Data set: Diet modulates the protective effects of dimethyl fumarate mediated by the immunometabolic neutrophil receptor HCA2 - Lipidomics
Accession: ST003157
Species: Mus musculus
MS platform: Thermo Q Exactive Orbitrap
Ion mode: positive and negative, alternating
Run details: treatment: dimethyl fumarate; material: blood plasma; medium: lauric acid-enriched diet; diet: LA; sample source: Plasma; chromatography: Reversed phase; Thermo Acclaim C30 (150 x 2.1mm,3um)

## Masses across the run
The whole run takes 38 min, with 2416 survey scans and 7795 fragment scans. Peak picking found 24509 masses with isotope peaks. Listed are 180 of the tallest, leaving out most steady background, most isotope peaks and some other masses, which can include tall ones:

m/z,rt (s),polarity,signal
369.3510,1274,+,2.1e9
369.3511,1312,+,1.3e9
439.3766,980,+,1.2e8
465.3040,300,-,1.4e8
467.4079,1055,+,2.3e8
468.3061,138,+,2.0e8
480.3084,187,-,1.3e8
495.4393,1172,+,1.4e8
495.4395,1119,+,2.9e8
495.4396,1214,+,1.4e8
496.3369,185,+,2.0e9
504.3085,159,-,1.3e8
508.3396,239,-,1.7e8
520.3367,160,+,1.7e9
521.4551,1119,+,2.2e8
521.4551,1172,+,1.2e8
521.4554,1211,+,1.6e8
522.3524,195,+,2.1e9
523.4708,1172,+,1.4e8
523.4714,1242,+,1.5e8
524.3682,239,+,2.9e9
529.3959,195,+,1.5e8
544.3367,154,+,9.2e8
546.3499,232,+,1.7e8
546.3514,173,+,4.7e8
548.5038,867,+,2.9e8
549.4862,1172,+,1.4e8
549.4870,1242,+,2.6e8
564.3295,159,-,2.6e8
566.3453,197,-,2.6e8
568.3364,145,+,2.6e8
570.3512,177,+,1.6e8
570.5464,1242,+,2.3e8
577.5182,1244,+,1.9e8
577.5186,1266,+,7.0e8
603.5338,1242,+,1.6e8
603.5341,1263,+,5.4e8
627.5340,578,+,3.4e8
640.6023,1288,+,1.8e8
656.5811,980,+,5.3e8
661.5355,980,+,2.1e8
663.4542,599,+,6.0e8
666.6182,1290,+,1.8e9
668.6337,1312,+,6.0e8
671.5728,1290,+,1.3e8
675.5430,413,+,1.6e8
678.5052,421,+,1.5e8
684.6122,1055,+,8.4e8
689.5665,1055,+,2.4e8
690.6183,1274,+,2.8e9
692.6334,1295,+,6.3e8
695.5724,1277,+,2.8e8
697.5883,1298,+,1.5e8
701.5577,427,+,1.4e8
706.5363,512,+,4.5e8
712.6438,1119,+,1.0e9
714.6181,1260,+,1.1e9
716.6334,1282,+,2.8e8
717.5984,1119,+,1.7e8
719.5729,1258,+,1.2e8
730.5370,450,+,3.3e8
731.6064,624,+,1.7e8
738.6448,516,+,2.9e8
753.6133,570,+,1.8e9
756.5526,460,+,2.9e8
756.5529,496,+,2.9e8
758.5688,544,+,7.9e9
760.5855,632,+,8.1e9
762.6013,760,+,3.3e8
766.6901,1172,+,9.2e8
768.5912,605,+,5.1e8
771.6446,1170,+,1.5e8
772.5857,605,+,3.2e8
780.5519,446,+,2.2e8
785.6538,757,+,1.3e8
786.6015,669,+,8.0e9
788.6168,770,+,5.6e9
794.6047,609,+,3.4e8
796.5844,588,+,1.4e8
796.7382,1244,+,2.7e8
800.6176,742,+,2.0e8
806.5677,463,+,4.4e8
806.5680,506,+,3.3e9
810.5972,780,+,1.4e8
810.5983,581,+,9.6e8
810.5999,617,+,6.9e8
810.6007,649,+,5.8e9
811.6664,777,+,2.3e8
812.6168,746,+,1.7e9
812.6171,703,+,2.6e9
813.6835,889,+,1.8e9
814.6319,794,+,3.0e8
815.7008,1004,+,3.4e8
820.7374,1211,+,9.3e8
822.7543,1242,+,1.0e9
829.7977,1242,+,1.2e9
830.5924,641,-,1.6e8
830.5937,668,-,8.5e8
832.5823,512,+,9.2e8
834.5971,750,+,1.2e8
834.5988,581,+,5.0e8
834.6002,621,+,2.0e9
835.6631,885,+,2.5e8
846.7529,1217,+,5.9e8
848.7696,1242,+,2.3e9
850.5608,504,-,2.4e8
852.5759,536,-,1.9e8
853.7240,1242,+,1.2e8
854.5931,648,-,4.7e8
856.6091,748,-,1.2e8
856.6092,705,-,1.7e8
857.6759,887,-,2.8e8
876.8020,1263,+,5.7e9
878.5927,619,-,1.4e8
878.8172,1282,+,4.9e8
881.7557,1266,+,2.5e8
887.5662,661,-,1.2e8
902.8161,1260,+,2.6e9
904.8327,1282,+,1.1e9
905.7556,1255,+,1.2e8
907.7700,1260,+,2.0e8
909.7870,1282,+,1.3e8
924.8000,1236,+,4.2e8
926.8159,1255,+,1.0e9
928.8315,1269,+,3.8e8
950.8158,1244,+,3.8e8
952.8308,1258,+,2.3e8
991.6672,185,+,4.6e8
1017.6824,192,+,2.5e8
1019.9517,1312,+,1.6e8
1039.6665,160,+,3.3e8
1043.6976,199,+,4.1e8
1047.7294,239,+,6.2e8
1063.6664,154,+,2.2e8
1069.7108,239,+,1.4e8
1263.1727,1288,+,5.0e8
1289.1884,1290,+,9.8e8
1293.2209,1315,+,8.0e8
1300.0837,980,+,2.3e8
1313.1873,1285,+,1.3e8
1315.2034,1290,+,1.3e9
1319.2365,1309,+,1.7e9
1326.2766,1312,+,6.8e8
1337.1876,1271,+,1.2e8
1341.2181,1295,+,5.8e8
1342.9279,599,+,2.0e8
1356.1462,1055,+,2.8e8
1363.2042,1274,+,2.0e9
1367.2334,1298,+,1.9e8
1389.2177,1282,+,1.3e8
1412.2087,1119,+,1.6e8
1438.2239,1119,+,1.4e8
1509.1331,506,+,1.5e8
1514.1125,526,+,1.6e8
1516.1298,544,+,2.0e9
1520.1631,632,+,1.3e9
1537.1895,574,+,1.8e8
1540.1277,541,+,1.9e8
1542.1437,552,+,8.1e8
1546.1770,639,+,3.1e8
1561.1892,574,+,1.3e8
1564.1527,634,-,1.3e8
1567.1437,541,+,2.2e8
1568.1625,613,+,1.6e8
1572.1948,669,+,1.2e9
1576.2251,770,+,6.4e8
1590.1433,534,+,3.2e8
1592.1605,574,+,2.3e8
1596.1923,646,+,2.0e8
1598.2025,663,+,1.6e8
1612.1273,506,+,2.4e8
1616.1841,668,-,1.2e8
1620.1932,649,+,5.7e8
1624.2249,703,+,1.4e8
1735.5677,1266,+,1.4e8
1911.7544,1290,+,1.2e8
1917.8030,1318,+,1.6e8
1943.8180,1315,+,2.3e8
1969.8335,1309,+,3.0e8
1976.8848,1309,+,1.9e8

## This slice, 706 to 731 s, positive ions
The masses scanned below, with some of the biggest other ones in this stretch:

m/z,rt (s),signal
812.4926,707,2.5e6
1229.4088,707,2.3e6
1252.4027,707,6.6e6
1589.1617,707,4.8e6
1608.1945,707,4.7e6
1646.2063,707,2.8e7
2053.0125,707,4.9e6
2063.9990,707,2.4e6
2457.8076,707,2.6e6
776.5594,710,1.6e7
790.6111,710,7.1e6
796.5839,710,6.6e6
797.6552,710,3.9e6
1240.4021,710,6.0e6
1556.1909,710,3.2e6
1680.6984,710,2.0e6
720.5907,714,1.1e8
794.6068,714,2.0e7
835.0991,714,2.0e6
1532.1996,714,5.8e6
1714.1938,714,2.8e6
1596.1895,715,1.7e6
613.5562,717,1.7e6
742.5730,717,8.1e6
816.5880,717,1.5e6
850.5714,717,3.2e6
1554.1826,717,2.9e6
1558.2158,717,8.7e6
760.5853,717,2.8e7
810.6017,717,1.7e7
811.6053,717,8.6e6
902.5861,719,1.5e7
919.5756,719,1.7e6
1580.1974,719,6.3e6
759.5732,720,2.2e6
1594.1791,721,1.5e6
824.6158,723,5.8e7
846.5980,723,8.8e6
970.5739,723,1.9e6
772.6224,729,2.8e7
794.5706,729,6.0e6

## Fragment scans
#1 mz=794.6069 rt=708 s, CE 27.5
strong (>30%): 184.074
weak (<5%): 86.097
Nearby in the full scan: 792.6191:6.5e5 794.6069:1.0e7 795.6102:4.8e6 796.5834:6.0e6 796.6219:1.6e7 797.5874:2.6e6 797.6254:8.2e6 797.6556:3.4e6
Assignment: Likely formula C46H84NO7P ([M+H]+, ion C46H85NO7P+). Class: Glycerophospholipids.
Peak formulas, by exact mass: m/z 184.074 C5H15NO4P+

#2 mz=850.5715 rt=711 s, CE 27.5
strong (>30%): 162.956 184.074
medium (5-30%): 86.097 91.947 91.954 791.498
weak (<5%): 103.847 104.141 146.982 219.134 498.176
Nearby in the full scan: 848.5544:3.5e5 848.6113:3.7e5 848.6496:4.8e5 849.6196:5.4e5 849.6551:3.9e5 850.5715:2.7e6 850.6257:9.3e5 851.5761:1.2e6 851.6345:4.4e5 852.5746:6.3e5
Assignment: Likely the lipid PC 38:3 (C46H86NO8P, [M+K]+). Another ion of the same compound would help confirm this.
Peak formulas, by exact mass: m/z 791.498 C43H77KO8P+ | m/z 162.956 C2H5KO4P+ | m/z 86.097 C5H12N+

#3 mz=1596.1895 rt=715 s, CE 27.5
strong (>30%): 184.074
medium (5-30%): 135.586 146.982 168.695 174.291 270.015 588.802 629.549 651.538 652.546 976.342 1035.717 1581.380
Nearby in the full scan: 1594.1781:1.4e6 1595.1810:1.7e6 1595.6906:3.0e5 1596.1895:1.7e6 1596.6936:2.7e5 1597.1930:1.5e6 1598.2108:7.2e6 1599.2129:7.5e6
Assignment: Tentative composition C90H169N2O16P2+.
Peak formulas, by exact mass: m/z 184.074 C5H15NO4P+

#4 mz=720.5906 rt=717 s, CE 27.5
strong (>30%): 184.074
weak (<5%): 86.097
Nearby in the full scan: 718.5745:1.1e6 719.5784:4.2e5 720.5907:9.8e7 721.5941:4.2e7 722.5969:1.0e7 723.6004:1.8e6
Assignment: Likely the lipid PC O-32:0 (C40H82NO7P, [M+H]+).
Peak formulas, by exact mass: m/z 184.074 C5H15NO4P+

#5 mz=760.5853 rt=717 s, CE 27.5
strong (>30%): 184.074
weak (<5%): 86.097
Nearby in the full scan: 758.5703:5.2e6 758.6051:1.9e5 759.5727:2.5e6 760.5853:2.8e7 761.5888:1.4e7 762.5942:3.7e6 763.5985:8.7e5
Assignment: Likely formula C42H82NO8P ([M+H]+, ion C42H83NO8P+). Class: Glycerophospholipids.
Peak formulas, by exact mass: m/z 184.074 C5H15NO4P+ | m/z 86.097 C5H12N+

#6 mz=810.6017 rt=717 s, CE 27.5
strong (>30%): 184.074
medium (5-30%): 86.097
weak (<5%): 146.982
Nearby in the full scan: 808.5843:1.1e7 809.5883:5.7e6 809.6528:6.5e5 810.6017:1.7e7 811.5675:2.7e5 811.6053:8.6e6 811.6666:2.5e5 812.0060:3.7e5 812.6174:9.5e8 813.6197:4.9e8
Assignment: Likely formula C46H84NO8P ([M+H]+, ion C46H85NO8P+).
Peak formulas, by exact mass: m/z 184.074 C5H15NO4P+ | m/z 86.097 C5H12N+

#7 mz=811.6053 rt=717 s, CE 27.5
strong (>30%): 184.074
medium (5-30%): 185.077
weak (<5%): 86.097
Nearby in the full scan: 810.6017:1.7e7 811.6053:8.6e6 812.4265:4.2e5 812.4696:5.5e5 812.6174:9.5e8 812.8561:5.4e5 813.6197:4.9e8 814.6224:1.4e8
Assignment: Likely the lipid PC 38:4 (C46H84NO8P, [M+H]+). What was isolated is the M+1 isotope of that ion.

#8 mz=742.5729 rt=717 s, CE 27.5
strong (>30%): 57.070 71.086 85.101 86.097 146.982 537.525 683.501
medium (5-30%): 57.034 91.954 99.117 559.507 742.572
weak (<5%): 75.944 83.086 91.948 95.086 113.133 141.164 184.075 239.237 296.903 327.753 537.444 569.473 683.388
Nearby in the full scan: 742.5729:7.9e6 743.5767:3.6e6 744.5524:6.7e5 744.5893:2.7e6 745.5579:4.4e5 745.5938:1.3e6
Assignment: Appears at about the same time as scan 4, and together they fit one molecule, C40H82NO7P, as [M+H]+ there and [M+Na]+ here. That would make the ion C40H82NNaO7P+.
Peak formulas, by exact mass: m/z 742.572 C40H82NNaO7P+ (precursor) | m/z 683.501 C37H73NaO7P+ | m/z 537.525 C35H69O3+ | m/z 239.237 C16H31O+ | m/z 146.982 C2H5NaO4P+ | m/z 99.117 C7H15+ | m/z 86.097 C5H12N+ | m/z 85.101 C6H13+ | m/z 71.086 C5H11+ | m/z 57.070 C4H9+ | m/z 57.034 C3H5O+

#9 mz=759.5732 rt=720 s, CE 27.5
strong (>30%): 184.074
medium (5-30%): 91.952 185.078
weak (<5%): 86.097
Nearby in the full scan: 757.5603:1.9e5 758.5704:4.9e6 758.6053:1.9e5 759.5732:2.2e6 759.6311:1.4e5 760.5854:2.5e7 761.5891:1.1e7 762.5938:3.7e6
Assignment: Likely the lipid PC 34:2 (C42H80NO8P, [M+H]+). What was isolated is the M+1 isotope of that ion.

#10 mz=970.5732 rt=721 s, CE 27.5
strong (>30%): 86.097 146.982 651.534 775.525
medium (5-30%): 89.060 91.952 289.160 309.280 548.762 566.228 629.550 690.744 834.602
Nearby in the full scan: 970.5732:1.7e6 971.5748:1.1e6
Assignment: By mass alone: 89.060 C4H9O2+, 86.097 C5H12N+. Commonly read as 86.097 (leucine or isoleucine immonium), though other structures fit.

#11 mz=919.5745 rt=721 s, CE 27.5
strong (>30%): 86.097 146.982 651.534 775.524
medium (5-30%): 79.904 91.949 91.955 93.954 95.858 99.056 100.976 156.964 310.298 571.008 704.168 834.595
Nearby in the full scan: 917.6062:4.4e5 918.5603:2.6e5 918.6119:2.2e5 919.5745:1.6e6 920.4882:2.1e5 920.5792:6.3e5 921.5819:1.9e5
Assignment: By mass alone: 99.056 C4H7N2O+, 86.097 C5H12N+. Commonly read as 86.097 (leucine or isoleucine immonium), though other structures fit.

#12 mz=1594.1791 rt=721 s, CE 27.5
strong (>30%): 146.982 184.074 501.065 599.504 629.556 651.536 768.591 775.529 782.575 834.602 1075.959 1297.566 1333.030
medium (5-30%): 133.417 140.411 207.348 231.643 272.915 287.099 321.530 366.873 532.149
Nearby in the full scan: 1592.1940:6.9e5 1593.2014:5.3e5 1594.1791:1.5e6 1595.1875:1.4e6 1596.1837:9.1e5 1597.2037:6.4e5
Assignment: Tentative composition C88H168N2NaO16P2+. Another ion of the same compound would help confirm this. Much of the strong signal is not assigned to this ion.

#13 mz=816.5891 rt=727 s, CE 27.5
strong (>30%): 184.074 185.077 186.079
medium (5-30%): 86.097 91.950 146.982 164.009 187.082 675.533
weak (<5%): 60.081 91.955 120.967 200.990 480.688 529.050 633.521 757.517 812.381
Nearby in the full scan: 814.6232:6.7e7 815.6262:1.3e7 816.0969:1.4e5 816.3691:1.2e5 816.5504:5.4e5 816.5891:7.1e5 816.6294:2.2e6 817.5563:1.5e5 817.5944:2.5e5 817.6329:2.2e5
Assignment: This mass peaks at the same time as that of scan 1, and together they fit one molecule, C46H84NO7P, as [M+H]+ there and [M+Na]+ here. The ion is then C46H84NNaO7P+.
Peak formulas, by exact mass: m/z 757.517 C43H75NaO7P+ | m/z 164.009 C2H8NNaO4P+ | m/z 146.982 C2H5NaO4P+ | m/z 86.097 C5H12N+

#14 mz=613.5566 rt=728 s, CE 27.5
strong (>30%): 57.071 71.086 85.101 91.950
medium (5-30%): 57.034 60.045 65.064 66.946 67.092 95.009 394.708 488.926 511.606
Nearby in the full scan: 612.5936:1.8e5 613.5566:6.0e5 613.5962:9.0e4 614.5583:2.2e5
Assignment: By mass alone: 85.101 C6H13+, 71.086 C5H11+, 60.045 C2H6NO+, 57.071 C4H9+, 57.034 C3H5O+.

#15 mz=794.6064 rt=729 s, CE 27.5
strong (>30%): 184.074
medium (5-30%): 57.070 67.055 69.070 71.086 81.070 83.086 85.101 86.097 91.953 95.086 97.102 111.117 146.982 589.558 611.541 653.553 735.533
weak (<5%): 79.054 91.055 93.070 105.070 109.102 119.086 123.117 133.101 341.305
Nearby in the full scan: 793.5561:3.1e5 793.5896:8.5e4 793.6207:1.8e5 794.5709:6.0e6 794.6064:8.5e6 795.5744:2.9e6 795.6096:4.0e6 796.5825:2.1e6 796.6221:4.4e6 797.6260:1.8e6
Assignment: Likely the lipid PC O-38:5 (C46H84NO7P, [M+H]+).
Peak formulas, by exact mass: m/z 735.533 C43H76O7P+ | m/z 611.541 C41H71O3+ | m/z 589.558 C39H73O3+ | m/z 184.074 C5H15NO4P+ | m/z 119.086 C9H11+ | m/z 111.117 C8H15+ | m/z 109.102 C8H13+ | m/z 97.102 C7H13+ | m/z 95.086 C7H11+ | m/z 91.055 C7H7+ | m/z 86.097 C5H12N+ | m/z 85.101 C6H13+ | m/z 83.086 C6H11+ | m/z 81.070 C6H9+ | m/z 71.086 C5H11+ | m/z 69.070 C5H9+ | m/z 67.055 C5H7+ | m/z 57.070 C4H9+

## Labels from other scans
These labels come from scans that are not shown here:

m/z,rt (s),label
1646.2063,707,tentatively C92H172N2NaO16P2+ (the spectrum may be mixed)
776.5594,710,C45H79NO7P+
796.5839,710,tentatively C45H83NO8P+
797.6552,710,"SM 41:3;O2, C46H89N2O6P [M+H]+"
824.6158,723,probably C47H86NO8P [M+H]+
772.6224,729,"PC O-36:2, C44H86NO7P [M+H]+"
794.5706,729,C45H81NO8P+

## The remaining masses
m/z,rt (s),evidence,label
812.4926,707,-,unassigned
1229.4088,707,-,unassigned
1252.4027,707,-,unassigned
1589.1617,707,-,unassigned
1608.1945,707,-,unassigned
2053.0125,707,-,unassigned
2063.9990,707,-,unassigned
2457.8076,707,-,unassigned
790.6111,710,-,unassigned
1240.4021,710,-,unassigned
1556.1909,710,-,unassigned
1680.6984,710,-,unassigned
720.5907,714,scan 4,"likely PC O-32:0, C40H82NO7P [M+H]+"
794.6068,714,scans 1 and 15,"likely PC O-38:5, C46H84NO7P [M+H]+"
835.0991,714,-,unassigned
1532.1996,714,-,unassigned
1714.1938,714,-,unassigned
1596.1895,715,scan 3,tentatively C90H169N2O16P2+
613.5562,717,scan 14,unassigned
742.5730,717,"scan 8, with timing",probably [M+Na]+ of the molecule that gives 720.5907 (likely PC O-32:0)
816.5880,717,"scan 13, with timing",probably [M+Na]+ of the molecule that gives 794.6068 (likely PC O-38:5)
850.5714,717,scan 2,"likely PC 38:3, C46H86NO8P [M+K]+"
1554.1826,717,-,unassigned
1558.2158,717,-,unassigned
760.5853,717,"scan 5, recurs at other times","probably C42H82NO8P [M+H]+ (perhaps background, or a peak's tail)"
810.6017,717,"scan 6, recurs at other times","probably C46H84NO8P [M+H]+ (perhaps background, or a peak's tail)"
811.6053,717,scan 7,perhaps an isotope peak of C46H85NO8P+
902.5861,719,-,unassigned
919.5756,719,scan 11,unassigned
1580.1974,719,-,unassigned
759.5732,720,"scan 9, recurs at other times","perhaps an isotope peak of C42H81NO8P+ (perhaps background, or a peak's tail)"
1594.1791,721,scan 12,tentatively C88H168N2NaO16P2+ (the spectrum may be mixed)
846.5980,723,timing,probably [M+Na]+ of the molecule that gives 824.6158 (C47H86NO8P)
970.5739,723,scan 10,unassigned

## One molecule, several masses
- At 714 s, 2 masses probably come from one molecule, likely PC O-32:0 (C40H82NO7P): 720.5907 [M+H]+ and 742.5730 [M+Na]+.
- At 714 s, 2 masses probably come from one molecule, likely PC O-38:5 (C46H84NO7P): 794.6068 [M+H]+ and 816.5880 [M+Na]+.
- At 723 s, 2 masses probably come from one molecule, C47H86NO8P: 824.6158 [M+H]+ and 846.5980 [M+Na]+.